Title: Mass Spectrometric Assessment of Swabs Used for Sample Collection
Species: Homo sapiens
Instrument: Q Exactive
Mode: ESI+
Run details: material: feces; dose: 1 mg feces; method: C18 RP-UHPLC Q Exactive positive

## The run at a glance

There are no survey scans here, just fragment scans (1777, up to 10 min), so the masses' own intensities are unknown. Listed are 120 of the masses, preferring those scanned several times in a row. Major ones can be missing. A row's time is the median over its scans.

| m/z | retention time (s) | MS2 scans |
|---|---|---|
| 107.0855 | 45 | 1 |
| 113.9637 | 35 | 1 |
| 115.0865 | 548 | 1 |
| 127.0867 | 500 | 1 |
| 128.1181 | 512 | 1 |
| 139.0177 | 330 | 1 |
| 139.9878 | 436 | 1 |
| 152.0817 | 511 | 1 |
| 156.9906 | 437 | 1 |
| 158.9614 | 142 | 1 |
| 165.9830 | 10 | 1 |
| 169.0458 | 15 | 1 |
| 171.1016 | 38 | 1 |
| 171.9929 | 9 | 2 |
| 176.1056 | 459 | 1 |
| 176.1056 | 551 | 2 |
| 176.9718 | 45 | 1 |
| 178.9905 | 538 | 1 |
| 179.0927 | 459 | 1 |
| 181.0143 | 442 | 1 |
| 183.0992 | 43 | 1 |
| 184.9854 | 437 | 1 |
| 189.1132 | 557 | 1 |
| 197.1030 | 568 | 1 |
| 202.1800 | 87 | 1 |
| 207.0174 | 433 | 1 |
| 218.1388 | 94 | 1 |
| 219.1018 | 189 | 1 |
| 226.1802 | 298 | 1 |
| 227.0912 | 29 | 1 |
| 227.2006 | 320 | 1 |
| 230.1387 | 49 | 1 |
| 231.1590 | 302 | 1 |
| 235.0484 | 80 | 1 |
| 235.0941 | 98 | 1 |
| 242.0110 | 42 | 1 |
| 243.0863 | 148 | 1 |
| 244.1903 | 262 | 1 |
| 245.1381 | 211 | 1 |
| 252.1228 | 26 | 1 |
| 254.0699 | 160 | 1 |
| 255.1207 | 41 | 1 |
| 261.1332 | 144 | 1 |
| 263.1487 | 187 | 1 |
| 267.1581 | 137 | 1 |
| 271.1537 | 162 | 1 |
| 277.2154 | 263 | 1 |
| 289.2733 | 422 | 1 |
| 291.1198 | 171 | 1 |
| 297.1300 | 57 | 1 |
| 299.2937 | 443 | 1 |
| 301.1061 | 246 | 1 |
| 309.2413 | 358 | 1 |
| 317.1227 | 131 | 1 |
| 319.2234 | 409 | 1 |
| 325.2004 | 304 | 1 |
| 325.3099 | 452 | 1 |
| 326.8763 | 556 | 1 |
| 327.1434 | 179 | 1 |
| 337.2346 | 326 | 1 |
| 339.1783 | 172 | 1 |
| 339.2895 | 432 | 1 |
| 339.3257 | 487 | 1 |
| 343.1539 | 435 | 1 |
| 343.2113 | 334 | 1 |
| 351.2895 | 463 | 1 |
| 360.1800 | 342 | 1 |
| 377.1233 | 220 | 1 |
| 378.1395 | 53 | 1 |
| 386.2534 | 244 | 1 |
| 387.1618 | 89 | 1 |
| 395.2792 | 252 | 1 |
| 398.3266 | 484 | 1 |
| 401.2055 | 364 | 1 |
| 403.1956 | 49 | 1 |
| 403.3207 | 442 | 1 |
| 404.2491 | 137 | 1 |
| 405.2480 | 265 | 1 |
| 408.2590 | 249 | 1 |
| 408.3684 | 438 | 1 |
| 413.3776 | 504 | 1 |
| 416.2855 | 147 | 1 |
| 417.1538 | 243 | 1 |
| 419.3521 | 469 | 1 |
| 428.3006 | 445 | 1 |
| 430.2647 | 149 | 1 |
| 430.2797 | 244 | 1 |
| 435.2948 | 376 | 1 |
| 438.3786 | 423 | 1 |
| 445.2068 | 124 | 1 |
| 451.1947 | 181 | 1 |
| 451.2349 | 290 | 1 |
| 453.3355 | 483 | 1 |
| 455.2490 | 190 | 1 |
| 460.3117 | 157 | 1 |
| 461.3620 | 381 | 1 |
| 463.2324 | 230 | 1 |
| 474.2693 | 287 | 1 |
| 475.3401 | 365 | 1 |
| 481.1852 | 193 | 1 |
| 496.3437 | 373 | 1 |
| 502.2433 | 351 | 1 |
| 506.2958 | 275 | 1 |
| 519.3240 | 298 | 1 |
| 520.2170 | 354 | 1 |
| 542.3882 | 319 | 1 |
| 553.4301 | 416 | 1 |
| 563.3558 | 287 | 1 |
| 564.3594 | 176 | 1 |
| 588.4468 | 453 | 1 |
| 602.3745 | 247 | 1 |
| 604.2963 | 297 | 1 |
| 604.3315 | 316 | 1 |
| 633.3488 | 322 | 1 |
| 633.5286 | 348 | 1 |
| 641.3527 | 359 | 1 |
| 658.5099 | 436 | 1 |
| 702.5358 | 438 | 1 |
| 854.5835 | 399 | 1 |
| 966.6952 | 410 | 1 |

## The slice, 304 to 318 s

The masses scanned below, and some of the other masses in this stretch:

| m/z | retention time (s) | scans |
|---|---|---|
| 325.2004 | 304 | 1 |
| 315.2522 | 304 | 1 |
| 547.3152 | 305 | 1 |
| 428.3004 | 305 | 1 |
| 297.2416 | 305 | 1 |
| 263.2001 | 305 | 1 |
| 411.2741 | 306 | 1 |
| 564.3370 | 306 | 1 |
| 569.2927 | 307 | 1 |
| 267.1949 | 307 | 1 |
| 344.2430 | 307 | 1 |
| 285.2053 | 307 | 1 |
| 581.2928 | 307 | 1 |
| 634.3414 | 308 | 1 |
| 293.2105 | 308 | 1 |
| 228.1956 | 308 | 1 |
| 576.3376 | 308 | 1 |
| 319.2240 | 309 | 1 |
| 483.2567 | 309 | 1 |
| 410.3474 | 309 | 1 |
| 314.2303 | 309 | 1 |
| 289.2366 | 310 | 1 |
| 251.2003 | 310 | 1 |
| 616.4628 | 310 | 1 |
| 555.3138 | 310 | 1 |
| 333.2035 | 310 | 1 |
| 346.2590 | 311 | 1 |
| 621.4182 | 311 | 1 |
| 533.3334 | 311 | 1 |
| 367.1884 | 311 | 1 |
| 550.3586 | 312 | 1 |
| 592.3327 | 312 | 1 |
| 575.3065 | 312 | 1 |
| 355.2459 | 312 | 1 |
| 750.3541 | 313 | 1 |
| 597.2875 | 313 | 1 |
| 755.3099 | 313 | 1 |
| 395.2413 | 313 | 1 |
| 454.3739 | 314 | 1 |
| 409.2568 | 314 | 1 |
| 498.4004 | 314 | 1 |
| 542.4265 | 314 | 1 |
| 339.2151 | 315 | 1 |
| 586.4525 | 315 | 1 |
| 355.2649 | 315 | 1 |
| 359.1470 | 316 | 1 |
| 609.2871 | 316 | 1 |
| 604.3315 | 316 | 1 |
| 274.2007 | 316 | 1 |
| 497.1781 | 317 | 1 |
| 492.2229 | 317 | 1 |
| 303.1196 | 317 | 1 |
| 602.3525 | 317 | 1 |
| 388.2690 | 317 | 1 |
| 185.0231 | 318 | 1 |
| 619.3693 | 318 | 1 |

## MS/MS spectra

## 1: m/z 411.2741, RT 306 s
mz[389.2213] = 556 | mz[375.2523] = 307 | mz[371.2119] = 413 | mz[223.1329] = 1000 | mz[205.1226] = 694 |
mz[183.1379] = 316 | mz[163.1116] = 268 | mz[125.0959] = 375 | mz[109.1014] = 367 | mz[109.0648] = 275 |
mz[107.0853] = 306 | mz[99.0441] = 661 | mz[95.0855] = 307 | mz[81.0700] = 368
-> C23H39O6+; most likely C23H38O6 as [M+H]+. No structure assigned.
Annotated peaks:
81.0700 C6H9+
95.0855 C7H11+
99.0441 C5H7O2+
107.0853 C8H11+
109.0648 C7H9O+
109.1014 C8H13+
125.0959 C8H13O+
163.1116 C11H15O+
183.1379 C11H19O2+
205.1226 C13H17O2+
223.1329 C13H19O3+
375.2523 C23H35O4+

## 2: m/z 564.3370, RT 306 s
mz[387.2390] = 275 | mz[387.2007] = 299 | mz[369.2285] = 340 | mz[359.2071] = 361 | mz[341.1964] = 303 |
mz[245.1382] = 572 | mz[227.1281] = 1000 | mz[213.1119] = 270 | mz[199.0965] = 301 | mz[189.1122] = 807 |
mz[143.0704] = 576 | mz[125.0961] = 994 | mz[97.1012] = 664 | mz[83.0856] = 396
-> Tentative composition C27H50NO11+.
Annotated peaks:
83.0856 C6H11+
97.1012 C7H13+
125.0961 C8H13O+
143.0704 C7H11O3+
189.1122 C9H17O4+
199.0965 C10H15O4+
213.1119 C11H17O4+
227.1281 C12H19O4+
245.1382 C12H21O5+
341.1964 C18H29O6+
359.2071 C18H31O7+
369.2285 C20H33O6+
387.2007 C19H31O8+
387.2390 C20H35O7+

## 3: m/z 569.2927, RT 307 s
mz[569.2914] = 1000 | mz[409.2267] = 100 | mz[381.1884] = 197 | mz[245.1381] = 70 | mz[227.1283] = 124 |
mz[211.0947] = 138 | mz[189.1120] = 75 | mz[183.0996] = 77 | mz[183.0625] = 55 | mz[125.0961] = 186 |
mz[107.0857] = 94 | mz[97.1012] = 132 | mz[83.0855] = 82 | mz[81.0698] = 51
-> Tentative composition C27H46NaO11+.
Annotated peaks:
81.0698 C6H9+
83.0855 C6H11+
97.1012 C7H13+
107.0857 C8H11+
125.0961 C8H13O+
183.0625 C7H12NaO4+
183.0996 C8H16NaO3+
189.1120 C9H17O4+
211.0947 C9H16NaO4+
227.1283 C12H19O4+
245.1381 C12H21O5+
381.1884 C18H30NaO7+
569.2914 C27H46NaO11+ precursor

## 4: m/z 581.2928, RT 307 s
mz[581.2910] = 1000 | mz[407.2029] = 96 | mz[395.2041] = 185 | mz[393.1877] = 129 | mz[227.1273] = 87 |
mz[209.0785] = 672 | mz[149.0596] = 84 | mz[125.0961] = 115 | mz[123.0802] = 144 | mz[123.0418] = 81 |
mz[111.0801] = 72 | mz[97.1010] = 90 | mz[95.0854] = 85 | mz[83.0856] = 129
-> Ranked ion formulas (unconfirmed): C28H46NaO11+ 0.18. Fragments with one fitting formula: 97.1010 C7H13+, 95.0854 C7H11+, 83.0856 C6H11+.

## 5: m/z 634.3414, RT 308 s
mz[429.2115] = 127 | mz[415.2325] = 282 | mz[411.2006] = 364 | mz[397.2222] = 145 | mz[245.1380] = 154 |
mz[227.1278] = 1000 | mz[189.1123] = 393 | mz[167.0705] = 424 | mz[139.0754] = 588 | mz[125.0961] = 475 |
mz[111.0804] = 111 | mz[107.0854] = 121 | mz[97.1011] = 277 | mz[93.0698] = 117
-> Tentative composition C30H52NO13+.
Annotated peaks:
93.0698 C7H9+
97.1011 C7H13+
107.0854 C8H11+
111.0804 C7H11O+
125.0961 C8H13O+
139.0754 C8H11O2+
167.0705 C9H11O3+
189.1123 C9H17O4+
227.1278 C12H19O4+
245.1380 C12H21O5+
397.2222 C21H33O7+
411.2006 C21H31O8+
415.2325 C21H35O8+
429.2115 C21H33O9+

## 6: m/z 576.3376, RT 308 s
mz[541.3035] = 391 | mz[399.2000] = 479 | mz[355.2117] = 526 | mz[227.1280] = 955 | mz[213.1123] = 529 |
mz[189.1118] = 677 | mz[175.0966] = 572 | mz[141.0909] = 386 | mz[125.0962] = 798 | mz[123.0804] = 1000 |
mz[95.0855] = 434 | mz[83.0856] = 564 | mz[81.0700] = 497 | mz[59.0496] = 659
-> Tentative composition C28H50NO11+.
Annotated peaks:
59.0496 C3H7O+
81.0700 C6H9+
83.0856 C6H11+
95.0855 C7H11+
123.0804 C8H11O+
125.0962 C8H13O+
141.0909 C8H13O2+
175.0966 C8H15O4+
189.1118 C9H17O4+
213.1123 C11H17O4+
227.1280 C12H19O4+
355.2117 C19H31O6+
399.2000 C20H31O8+
541.3035 C28H45O10+

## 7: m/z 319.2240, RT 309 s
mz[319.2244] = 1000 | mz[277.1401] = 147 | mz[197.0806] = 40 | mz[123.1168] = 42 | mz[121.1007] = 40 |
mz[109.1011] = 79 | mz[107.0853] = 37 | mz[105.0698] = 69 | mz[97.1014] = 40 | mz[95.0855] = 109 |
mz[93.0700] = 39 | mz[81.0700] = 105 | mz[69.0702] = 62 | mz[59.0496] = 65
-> Composition C18H32NaO3+; not identified further. Another ion of the same compound would help confirm this.
Annotated peaks:
59.0496 C3H7O+
69.0702 C5H9+
81.0700 C6H9+
93.0700 C7H9+
95.0855 C7H11+
97.1014 C7H13+
105.0698 C8H9+
107.0853 C8H11+
109.1011 C8H13+
121.1007 C9H13+
123.1168 C9H15+
319.2244 C18H32NaO3+ precursor

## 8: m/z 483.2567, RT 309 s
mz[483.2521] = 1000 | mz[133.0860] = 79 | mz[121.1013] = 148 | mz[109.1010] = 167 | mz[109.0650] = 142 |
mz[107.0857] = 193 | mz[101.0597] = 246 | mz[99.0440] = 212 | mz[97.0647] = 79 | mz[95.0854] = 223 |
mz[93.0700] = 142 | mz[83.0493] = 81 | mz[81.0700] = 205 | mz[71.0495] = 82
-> Fragments with one fitting formula: 121.1013 C9H13+, 109.1010 C8H13+, 109.0650 C7H9O+, 107.0857 C8H11+, 95.0854 C7H11+, 93.0700 C7H9+, 83.0493 C5H7O+, 81.0700 C6H9+, 71.0495 C4H7O+.

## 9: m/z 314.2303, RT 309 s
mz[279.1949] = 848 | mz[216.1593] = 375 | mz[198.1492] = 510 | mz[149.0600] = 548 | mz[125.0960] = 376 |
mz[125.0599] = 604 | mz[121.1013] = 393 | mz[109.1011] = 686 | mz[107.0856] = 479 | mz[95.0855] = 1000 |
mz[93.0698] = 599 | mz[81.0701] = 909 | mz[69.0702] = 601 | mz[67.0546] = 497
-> Tentative composition C17H32NO4+.
Annotated peaks:
67.0546 C5H7+
69.0702 C5H9+
81.0701 C6H9+
93.0698 C7H9+
95.0855 C7H11+
107.0856 C8H11+
109.1011 C8H13+
121.1013 C9H13+
125.0599 C7H9O2+
125.0960 C8H13O+
149.0600 C9H9O2+
198.1492 C11H20NO2+
216.1593 C11H22NO3+
279.1949 C17H27O3+

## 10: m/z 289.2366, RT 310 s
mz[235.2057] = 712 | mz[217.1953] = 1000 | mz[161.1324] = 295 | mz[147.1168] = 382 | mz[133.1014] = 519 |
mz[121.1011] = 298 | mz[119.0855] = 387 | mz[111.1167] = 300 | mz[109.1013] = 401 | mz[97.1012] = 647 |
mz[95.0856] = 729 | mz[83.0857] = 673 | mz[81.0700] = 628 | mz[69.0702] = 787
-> C16H33O4+; most likely C16H32O4 as [M+H]+. No structure assigned.
Annotated peaks:
69.0702 C5H9+
81.0700 C6H9+
83.0857 C6H11+
95.0856 C7H11+
97.1012 C7H13+
109.1013 C8H13+
111.1167 C8H15+
119.0855 C9H11+
121.1011 C9H13+
133.1014 C10H13+
147.1168 C11H15+
217.1953 C16H25+
235.2057 C16H27O+
Ranked candidates for C16H32O4 [M+H]+:
10,16-dihydroxyhexadecanoic acid, O=C(O)CCCCCCCCC(O)CCCCCCO 13%
9,16-dihydroxy-palmitic acid, O=C(O)CCCCCCCC(O)CCCCCCCO 5%
11,16-dihydroxyhexadecanoic acid, O=C(O)CCCCCCCCCC(O)CCCCCO 3%
none of these 79%

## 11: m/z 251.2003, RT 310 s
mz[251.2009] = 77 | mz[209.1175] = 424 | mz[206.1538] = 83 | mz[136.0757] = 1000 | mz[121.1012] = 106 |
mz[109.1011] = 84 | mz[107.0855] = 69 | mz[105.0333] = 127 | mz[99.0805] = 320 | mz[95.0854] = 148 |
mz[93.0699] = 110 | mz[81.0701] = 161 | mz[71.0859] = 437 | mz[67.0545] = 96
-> C16H27O2+; most likely C16H26O2 as [M+H]+. No structure assigned. Some main peaks are unassigned, so the spectrum may be mixed.

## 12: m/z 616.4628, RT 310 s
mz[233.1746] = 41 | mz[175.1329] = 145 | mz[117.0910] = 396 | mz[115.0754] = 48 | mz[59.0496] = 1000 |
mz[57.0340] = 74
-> [M+NH4]+ of C30H62O11, probably PPG (10), CC(O)COC(C)COC(C)COC(C)COC(C)COC(C)COC(C)COC(C)COC(C)COC(C)CO. Likely class: Organooxygen compounds.
Annotated peaks:
57.0340 C3H5O+
59.0496 C3H7O+
115.0754 C6H11O2+
117.0910 C6H13O2+
175.1329 C9H19O3+
233.1746 C12H25O4+
Ranked candidates for C30H62O11 [M+NH4]+:
PPG (10), CC(O)COC(C)COC(C)COC(C)COC(C)COC(C)COC(C)COC(C)COC(C)COC(C)CO 81%
CC(O)COC(C)COC(C)COC(C)COC(C)COCC(C)OCC(C)OCC(C)OCC(C)OCC(C)O 6%
none of these 13%

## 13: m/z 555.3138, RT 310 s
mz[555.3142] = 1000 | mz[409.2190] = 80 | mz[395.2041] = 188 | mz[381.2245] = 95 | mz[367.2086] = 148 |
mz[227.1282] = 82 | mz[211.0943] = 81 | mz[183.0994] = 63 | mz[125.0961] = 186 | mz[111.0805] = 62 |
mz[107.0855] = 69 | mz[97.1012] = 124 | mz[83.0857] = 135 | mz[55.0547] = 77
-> Tentative composition C27H48NaO10+.
Annotated peaks:
55.0547 C4H7+
83.0857 C6H11+
97.1012 C7H13+
107.0855 C8H11+
111.0805 C7H11O+
125.0961 C8H13O+
183.0994 C8H16NaO3+
211.0943 C9H16NaO4+
227.1282 C12H19O4+
367.2086 C18H32NaO6+
381.2245 C19H34NaO6+
395.2041 C19H32NaO7+
409.2190 C20H34NaO7+
555.3142 C27H48NaO10+ precursor

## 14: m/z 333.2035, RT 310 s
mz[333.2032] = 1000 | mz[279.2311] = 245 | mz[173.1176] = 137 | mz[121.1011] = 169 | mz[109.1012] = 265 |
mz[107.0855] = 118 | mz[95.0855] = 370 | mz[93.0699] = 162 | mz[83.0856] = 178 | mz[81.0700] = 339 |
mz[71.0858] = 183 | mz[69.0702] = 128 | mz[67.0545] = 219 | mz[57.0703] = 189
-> Tentative composition C18H30NaO4+.
Annotated peaks:
57.0703 C4H9+
67.0545 C5H7+
69.0702 C5H9+
71.0858 C5H11+
81.0700 C6H9+
83.0856 C6H11+
93.0699 C7H9+
95.0855 C7H11+
107.0855 C8H11+
109.1012 C8H13+
121.1011 C9H13+
173.1176 C9H17O3+
333.2032 C18H30NaO4+ precursor

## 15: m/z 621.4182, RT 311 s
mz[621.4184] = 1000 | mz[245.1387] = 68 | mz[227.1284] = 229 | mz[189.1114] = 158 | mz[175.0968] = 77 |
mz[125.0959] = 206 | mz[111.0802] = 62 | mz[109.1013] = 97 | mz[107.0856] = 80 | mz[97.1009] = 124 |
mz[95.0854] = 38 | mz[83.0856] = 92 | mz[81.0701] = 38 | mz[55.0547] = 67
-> Appears at about the same time as scan 12, and the two masses fit one molecule, C30H62O11, as [M+NH4]+ there and [M+Na]+ here. [M+Na]+ of C30H62O11; best candidate, uncertain: PPG (10), CC(O)COC(C)COC(C)COC(C)COC(C)COC(C)COC(C)COC(C)COC(C)COC(C)CO. Another ion of the same compound would help confirm this.
Annotated peaks:
55.0547 C4H7+
81.0701 C6H9+
83.0856 C6H11+
95.0854 C7H11+
97.1009 C7H13+
107.0856 C8H11+
109.1013 C8H13+
111.0802 C7H11O+
125.0959 C8H13O+
175.0968 C8H15O4+
189.1114 C9H17O4+
227.1284 C12H19O4+
245.1387 C12H21O5+
621.4184 C30H62NaO11+ precursor

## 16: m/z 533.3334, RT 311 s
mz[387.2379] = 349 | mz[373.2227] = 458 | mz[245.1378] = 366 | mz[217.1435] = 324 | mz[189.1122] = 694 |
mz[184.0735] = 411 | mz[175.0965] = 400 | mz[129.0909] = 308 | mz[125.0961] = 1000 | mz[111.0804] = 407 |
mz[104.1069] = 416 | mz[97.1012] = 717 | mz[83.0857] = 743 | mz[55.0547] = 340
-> Ranked ion formulas (unconfirmed): C28H45N4O6+ 0.16. Fragments with one fitting formula: 104.1069 C5H14NO+, 97.1012 C7H13+, 83.0857 C6H11+, 55.0547 C4H7+. Often a marker: 104.1069 (choline); isomers are possible.

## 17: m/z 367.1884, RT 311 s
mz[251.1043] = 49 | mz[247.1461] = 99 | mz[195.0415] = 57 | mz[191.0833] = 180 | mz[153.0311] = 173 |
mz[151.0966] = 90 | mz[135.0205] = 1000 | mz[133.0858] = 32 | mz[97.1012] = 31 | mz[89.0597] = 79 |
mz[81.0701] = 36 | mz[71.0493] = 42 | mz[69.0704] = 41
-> Ranked ion formulas (unconfirmed): C16H32O7P+ 0.25. Fragments with one fitting formula: 89.0597 C4H9O2+.

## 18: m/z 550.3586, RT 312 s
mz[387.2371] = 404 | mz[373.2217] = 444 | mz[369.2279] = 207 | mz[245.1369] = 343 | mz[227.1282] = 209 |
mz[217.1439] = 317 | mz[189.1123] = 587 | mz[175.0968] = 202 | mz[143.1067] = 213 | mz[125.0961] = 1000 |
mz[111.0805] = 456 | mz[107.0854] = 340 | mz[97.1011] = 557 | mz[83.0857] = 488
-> C27H52NO10+; most likely C27H48O10 as [M+NH4]+. No structure assigned.
Annotated peaks:
83.0857 C6H11+
97.1011 C7H13+
107.0854 C8H11+
111.0805 C7H11O+
125.0961 C8H13O+
143.1067 C8H15O2+
175.0968 C8H15O4+
189.1123 C9H17O4+
217.1439 C11H21O4+
227.1282 C12H19O4+
245.1369 C12H21O5+
373.2217 C19H33O7+
387.2371 C20H35O7+

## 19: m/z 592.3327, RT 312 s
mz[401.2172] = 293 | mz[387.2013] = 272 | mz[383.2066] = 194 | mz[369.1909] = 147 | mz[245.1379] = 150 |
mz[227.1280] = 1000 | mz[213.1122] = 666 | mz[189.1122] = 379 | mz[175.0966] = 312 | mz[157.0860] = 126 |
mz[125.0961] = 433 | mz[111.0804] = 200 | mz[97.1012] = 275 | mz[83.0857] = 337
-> Tentative composition C28H50NO12+.
Annotated peaks:
83.0857 C6H11+
97.1012 C7H13+
111.0804 C7H11O+
125.0961 C8H13O+
157.0860 C8H13O3+
175.0966 C8H15O4+
189.1122 C9H17O4+
213.1122 C11H17O4+
227.1280 C12H19O4+
245.1379 C12H21O5+
369.1909 C19H29O7+
383.2066 C20H31O7+
387.2013 C19H31O8+
401.2172 C20H33O8+

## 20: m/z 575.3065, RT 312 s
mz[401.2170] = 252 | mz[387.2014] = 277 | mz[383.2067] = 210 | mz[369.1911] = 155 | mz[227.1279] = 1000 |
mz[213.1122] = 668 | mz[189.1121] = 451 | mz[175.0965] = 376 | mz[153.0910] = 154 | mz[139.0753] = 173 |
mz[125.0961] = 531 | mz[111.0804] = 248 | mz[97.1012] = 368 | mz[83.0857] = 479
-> Tentative composition C28H47O12+.
Annotated peaks:
83.0857 C6H11+
97.1012 C7H13+
111.0804 C7H11O+
125.0961 C8H13O+
139.0753 C8H11O2+
153.0910 C9H13O2+
175.0965 C8H15O4+
189.1121 C9H17O4+
213.1122 C11H17O4+
227.1279 C12H19O4+
369.1911 C19H29O7+
383.2067 C20H31O7+
387.2014 C19H31O8+
401.2170 C20H33O8+

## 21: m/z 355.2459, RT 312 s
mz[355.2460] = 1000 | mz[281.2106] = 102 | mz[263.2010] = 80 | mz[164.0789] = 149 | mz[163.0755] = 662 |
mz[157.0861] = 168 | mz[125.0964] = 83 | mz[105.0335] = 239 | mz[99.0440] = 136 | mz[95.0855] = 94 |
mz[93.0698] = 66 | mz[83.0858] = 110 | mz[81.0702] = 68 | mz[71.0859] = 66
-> Tentative composition C20H35O5+. This scan alone may not settle the call.
Annotated peaks:
71.0859 C5H11+
81.0702 C6H9+
83.0858 C6H11+
93.0698 C7H9+
95.0855 C7H11+
99.0440 C5H7O2+
105.0335 C7H5O+
125.0964 C8H13O+
157.0861 C8H13O3+
163.0755 C10H11O2+
263.2010 C17H27O2+
281.2106 C17H29O3+
355.2460 C20H35O5+ precursor

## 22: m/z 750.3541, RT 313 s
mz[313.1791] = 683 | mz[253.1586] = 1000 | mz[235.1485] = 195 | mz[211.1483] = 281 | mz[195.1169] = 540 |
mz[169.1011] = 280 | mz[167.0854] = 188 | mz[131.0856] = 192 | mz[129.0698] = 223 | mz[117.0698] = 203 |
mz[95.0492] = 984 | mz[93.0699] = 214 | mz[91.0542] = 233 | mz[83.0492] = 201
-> C34H56NO17+; most likely C34H52O17 as [M+NH4]+. No structure assigned.
Annotated peaks:
83.0492 C5H7O+
91.0542 C7H7+
93.0699 C7H9+
95.0492 C6H7O+
117.0698 C9H9+
129.0698 C10H9+
131.0856 C10H11+
167.0854 C13H11+
169.1011 C13H13+
195.1169 C15H15+
211.1483 C16H19+
235.1485 C18H19+
253.1586 C18H21O+
313.1791 C20H25O3+

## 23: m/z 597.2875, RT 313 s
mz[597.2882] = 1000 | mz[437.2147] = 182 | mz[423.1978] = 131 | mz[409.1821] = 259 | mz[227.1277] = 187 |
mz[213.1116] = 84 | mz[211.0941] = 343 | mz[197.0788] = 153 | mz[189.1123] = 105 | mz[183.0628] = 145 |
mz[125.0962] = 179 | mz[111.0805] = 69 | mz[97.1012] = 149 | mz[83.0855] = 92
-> Tentative composition C28H46NaO12+.
Annotated peaks:
83.0855 C6H11+
97.1012 C7H13+
111.0805 C7H11O+
125.0962 C8H13O+
183.0628 C7H12NaO4+
189.1123 C9H17O4+
197.0788 C8H14NaO4+
211.0941 C9H16NaO4+
213.1116 C11H17O4+
227.1277 C12H19O4+
409.1821 C19H30NaO8+
423.1978 C20H32NaO8+
597.2882 C28H46NaO12+ precursor

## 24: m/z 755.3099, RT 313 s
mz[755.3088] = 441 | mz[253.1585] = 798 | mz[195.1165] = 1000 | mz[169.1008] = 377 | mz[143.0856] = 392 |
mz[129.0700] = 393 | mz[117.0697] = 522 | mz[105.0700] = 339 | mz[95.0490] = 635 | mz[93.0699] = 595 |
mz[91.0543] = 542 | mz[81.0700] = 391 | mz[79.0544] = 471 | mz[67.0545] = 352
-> Elutes with scan 22, and together they fit one molecule, C34H52O17, as [M+NH4]+ there and [M+Na]+ here. So this ion is probably C34H52NaO17+.
Annotated peaks:
67.0545 C5H7+
79.0544 C6H7+
81.0700 C6H9+
91.0543 C7H7+
93.0699 C7H9+
95.0490 C6H7O+
105.0700 C8H9+
117.0697 C9H9+
129.0700 C10H9+
143.0856 C11H11+
169.1008 C13H13+
195.1165 C15H15+
253.1585 C18H21O+
755.3088 C34H52NaO17+ precursor

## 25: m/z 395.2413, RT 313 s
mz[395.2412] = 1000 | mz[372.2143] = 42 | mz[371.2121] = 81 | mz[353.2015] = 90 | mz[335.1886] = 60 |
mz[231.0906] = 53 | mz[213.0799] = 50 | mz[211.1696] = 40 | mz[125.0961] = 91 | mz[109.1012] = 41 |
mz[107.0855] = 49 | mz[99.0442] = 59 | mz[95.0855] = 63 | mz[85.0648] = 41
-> Fragments with one fitting formula: 109.1012 C8H13+, 107.0855 C8H11+, 99.0442 C5H7O2+, 95.0855 C7H11+.

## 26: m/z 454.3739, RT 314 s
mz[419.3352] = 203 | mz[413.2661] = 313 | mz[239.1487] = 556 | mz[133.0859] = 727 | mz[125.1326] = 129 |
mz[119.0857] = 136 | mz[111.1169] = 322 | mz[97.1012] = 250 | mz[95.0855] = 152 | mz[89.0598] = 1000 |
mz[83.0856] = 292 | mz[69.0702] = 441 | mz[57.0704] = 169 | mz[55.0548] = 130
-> C23H52NO7+; most likely C23H48O7 as [M+NH4]+. No structure assigned.
Annotated peaks:
55.0548 C4H7+
57.0704 C4H9+
69.0702 C5H9+
83.0856 C6H11+
89.0598 C4H9O2+
95.0855 C7H11+
97.1012 C7H13+
111.1169 C8H15+
119.0857 C9H11+
125.1326 C9H17+
133.0859 C6H13O3+
239.1487 C10H23O6+
419.3352 C23H47O6+

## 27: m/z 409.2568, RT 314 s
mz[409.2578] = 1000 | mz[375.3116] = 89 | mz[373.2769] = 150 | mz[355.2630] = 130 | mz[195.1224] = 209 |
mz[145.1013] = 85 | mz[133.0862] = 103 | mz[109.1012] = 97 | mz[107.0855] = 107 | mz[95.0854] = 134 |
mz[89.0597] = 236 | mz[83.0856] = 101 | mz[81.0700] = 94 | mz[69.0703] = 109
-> Tentative composition C21H38NaO6+. This scan alone may not settle the call.
Annotated peaks:
69.0703 C5H9+
81.0700 C6H9+
83.0856 C6H11+
95.0854 C7H11+
107.0855 C8H11+
109.1012 C8H13+
145.1013 C11H13+
195.1224 C8H19O5+
409.2578 C21H38NaO6+ precursor

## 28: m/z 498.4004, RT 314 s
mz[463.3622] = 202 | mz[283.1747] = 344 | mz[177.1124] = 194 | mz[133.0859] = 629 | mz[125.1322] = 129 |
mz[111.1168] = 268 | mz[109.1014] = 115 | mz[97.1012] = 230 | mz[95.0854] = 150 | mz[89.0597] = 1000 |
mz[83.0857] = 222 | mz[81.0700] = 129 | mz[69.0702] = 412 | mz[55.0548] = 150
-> C25H56NO8+; most likely C25H52O8 as [M+NH4]+. No structure assigned.
Annotated peaks:
55.0548 C4H7+
69.0702 C5H9+
81.0700 C6H9+
83.0857 C6H11+
89.0597 C4H9O2+
95.0854 C7H11+
97.1012 C7H13+
109.1014 C8H13+
111.1168 C8H15+
125.1322 C9H17+
133.0859 C6H13O3+
177.1124 C8H17O4+
283.1747 C12H27O7+
463.3622 C25H51O7+
Ranked candidates for C25H52O8 [M+NH4]+:
CCCCCCCCCCCC(O)COCCOCCOCCOCCOCCOCCO (in silico) 10%
CCCCCCCCCCCOCCOCCOCCOCCOCCOCCOCCO 4%
none of these 86%

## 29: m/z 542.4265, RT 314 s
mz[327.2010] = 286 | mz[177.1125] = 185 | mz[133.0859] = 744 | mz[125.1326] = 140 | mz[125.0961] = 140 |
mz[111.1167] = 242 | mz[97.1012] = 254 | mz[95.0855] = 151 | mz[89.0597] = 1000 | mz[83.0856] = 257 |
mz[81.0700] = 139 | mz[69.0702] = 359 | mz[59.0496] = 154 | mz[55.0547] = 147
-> C27H60NO9+; most likely C27H56O9 as [M+NH4]+. No structure assigned. Likely class: Organooxygen compounds.
Annotated peaks:
55.0547 C4H7+
59.0496 C3H7O+
69.0702 C5H9+
81.0700 C6H9+
83.0856 C6H11+
89.0597 C4H9O2+
95.0855 C7H11+
97.1012 C7H13+
111.1167 C8H15+
125.0961 C8H13O+
125.1326 C9H17+
133.0859 C6H13O3+
177.1125 C8H17O4+
327.2010 C14H31O8+
Ranked candidates for C27H56O9 [M+NH4]+:
CCCCCCCCCCCC(O)COCCOCCOCCOCCOCCOCCOCCO (in silico) 9%
CCCCCCCCCCCCOCOCCOCCOCCOCCOCCOCCOCCO 5%
none of these 86%

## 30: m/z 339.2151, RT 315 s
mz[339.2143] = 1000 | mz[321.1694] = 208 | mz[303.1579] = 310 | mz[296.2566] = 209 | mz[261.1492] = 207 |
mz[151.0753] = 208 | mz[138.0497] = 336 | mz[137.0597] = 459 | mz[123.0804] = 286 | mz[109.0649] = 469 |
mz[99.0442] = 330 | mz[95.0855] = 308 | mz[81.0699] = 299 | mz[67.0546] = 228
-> Tentative composition C19H31O5+.
Annotated peaks:
67.0546 C5H7+
81.0699 C6H9+
95.0855 C7H11+
99.0442 C5H7O2+
109.0649 C7H9O+
123.0804 C8H11O+
137.0597 C8H9O2+
151.0753 C9H11O2+
261.1492 C16H21O3+
339.2143 C19H31O5+ precursor

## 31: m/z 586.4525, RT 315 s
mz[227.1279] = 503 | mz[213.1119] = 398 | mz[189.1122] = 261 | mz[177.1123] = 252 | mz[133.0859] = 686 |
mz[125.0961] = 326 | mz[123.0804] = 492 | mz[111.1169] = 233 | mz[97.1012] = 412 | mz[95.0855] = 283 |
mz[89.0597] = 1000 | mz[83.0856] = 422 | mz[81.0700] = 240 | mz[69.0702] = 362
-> Tentative composition C29H64NO10+.
Annotated peaks:
69.0702 C5H9+
81.0700 C6H9+
83.0856 C6H11+
89.0597 C4H9O2+
95.0855 C7H11+
97.1012 C7H13+
111.1169 C8H15+
123.0804 C8H11O+
125.0961 C8H13O+
133.0859 C6H13O3+
177.1123 C8H17O4+
189.1122 C9H17O4+
213.1119 C11H17O4+
227.1279 C12H19O4+
Ranked candidates for C29H60O10 [M+NH4]+:
CCCCCCCCCCCOCCOCCOCCOCCOCCOCCOCCOCCOCCO 19%
CCCCCCCCC(O)CC(OCCCC)C(O)COCCOCCOCCOCCOCCOCCO 3%
none of these 78%

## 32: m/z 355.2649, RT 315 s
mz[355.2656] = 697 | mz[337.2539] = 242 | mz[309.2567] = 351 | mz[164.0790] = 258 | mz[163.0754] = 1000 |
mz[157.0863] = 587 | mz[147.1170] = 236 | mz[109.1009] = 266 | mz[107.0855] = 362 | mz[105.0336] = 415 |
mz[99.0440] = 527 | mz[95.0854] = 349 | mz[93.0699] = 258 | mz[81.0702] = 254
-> Tentative composition C24H35O2+. This scan alone may not settle the call.
Annotated peaks:
81.0702 C6H9+
93.0699 C7H9+
95.0854 C7H11+
99.0440 C5H7O2+
105.0336 C7H5O+
107.0855 C8H11+
109.1009 C8H13+
147.1170 C11H15+
163.0754 C10H11O2+
309.2567 C23H33+
337.2539 C24H33O+
355.2656 C24H35O2+ precursor
Ranked candidates for C24H38O4 [M+H-2H2O]+:
Apocholic acid, CC(CCC(=O)O)C1CCC2=C3CCC4CC(O)CCC4(C)C3CC(O)C21C 21%
CC(CCC(=O)O)C1CCC2C3C(O)CC4CCC=CC4(C)C3CC(O)C12C 7%
none of these 72%

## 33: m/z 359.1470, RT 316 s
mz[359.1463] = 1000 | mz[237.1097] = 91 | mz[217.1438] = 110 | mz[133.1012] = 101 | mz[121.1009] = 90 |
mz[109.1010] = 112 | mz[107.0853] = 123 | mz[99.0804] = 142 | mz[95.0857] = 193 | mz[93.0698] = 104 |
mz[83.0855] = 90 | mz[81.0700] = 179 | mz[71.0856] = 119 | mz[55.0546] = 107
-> Tentative composition C18H24NaO6+. This scan alone may not settle the call.
Annotated peaks:
55.0546 C4H7+
71.0856 C5H11+
81.0700 C6H9+
83.0855 C6H11+
93.0698 C7H9+
95.0857 C7H11+
99.0804 C6H11O+
107.0853 C8H11+
109.1010 C8H13+
121.1009 C9H13+
133.1012 C10H13+
217.1438 C11H21O4+
237.1097 C11H18NaO4+
359.1463 C18H24NaO6+ precursor

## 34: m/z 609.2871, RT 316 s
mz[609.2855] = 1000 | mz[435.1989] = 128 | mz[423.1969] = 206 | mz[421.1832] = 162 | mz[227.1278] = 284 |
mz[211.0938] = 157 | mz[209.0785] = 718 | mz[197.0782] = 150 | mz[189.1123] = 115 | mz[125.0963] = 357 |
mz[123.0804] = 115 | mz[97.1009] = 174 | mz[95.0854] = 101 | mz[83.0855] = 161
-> Ranked ion formulas (unconfirmed): C29H46NaO12+ 0.17. Fragments with one fitting formula: 125.0963 C8H13O+, 97.1009 C7H13+, 95.0854 C7H11+, 83.0855 C6H11+.

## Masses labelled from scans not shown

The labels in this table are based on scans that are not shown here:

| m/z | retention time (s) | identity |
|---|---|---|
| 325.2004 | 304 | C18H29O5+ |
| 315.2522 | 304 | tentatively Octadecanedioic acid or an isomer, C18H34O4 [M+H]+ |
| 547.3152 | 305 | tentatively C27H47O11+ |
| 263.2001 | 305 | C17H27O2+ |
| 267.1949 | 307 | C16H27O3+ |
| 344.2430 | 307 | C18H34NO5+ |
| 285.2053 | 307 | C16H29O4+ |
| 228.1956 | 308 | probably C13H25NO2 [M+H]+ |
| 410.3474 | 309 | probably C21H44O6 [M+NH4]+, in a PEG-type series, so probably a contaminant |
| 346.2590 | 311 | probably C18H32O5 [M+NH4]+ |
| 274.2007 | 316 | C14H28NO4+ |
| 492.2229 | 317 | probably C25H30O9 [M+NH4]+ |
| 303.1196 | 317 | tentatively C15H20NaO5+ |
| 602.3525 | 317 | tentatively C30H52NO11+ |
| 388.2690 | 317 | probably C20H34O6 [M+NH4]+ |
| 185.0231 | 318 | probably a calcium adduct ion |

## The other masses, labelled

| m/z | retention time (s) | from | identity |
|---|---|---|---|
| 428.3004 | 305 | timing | probably [M+NH4]+ of the molecule that gives 411.2741 (C23H38O6) |
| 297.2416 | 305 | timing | probably [M+H-H2O]+ of the molecule that gives 315.2522 (tentatively Octadecanedioic acid or an isomer) |
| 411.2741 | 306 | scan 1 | probably C23H38O6 [M+H]+ |
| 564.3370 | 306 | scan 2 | tentatively C27H50NO11+ |
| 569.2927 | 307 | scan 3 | tentatively C27H46NaO11+ |
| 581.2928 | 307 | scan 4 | no label |
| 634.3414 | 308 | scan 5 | tentatively C30H52NO13+ |
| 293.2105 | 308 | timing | probably [M+H-2H2O]+ of the molecule that gives 346.2590 (C18H32O5) |
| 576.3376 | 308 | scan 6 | tentatively C28H50NO11+ |
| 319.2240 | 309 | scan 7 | probably C18H32NaO3+ |
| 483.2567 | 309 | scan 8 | no label |
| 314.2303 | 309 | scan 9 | tentatively C17H32NO4+ |
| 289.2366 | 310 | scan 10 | probably C16H32O4 [M+H]+ |
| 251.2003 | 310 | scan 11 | probably C16H26O2 [M+H]+ (the spectrum may be mixed) |
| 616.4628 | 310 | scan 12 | likely PPG (10), C30H62O11 [M+NH4]+, usually a lab contaminant |
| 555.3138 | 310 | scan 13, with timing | probably [M+Na]+ of the molecule that gives 550.3586 (C27H48O10) |
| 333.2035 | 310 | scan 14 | tentatively C18H30NaO4+ |
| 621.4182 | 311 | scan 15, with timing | probably [M+Na]+ of the molecule that gives 616.4628 (likely PPG (10)), usually a lab contaminant |
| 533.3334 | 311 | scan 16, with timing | probably [M+H]+ of the molecule that gives 550.3586 (C27H48O10) |
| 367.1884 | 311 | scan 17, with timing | probably [M+K]+ of the molecule that gives 346.2590 (C18H32O5) |
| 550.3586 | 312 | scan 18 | probably C27H48O10 [M+NH4]+ |
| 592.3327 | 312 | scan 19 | tentatively C28H50NO12+ |
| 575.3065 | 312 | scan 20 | tentatively C28H47O12+ |
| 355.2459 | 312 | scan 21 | tentatively C20H35O5+ |
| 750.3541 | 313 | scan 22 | probably C34H52O17 [M+NH4]+ |
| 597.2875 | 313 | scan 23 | tentatively C28H46NaO12+ |
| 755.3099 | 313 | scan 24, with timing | probably [M+Na]+ of the molecule that gives 750.3541 (C34H52O17) |
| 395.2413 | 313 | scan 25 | no label |
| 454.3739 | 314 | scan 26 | probably C23H48O7 [M+NH4]+, in a PEG-type series, so probably a contaminant |
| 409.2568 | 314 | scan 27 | tentatively C21H38NaO6+ |
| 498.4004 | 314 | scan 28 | probably C25H52O8 [M+NH4]+, in a PEG-type series, so probably a contaminant |
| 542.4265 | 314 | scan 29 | probably C27H56O9 [M+NH4]+, in a PEG-type series, so probably a contaminant |
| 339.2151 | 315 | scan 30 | tentatively C19H31O5+ |
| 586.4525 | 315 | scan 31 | tentatively C29H64NO10+, in a PEG-type series, so probably a contaminant |
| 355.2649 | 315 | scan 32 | tentatively C24H35O2+ |
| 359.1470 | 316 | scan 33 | tentatively C18H24NaO6+ |
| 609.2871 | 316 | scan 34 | no label |
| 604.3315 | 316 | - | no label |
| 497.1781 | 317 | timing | probably [M+Na]+ of the molecule that gives 492.2229 (C25H30O9) |
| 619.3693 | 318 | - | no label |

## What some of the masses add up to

- At 304 s, 2 masses probably come from one molecule, tentatively Octadecanedioic acid or an isomer (C18H34O4): 315.2522 [M+H]+ and 297.2416 [M+H-H2O]+.
- At 306 s, 2 masses probably come from one molecule, C23H38O6: 411.2741 [M+H]+ and 428.3004 [M+NH4]+.
- At 310 s, 2 masses probably come from one molecule, likely PPG (10) (C30H62O11), usually a lab contaminant: 616.4628 [M+NH4]+ and 621.4182 [M+Na]+.
- At 311 s, 3 masses probably come from one molecule, C18H32O5: 346.2590 [M+NH4]+, 367.1884 [M+K]+ and 293.2105 [M+H-2H2O]+.
- At 312 s, 3 masses probably come from one molecule, C27H48O10: 550.3586 [M+NH4]+, 533.3334 [M+H]+ and 555.3138 [M+Na]+.
- At 313 s, 2 masses probably come from one molecule, C34H52O17: 750.3541 [M+NH4]+ and 755.3099 [M+Na]+.
- At 317 s, 2 masses probably come from one molecule, C25H30O9: 492.2229 [M+NH4]+ and 497.1781 [M+Na]+.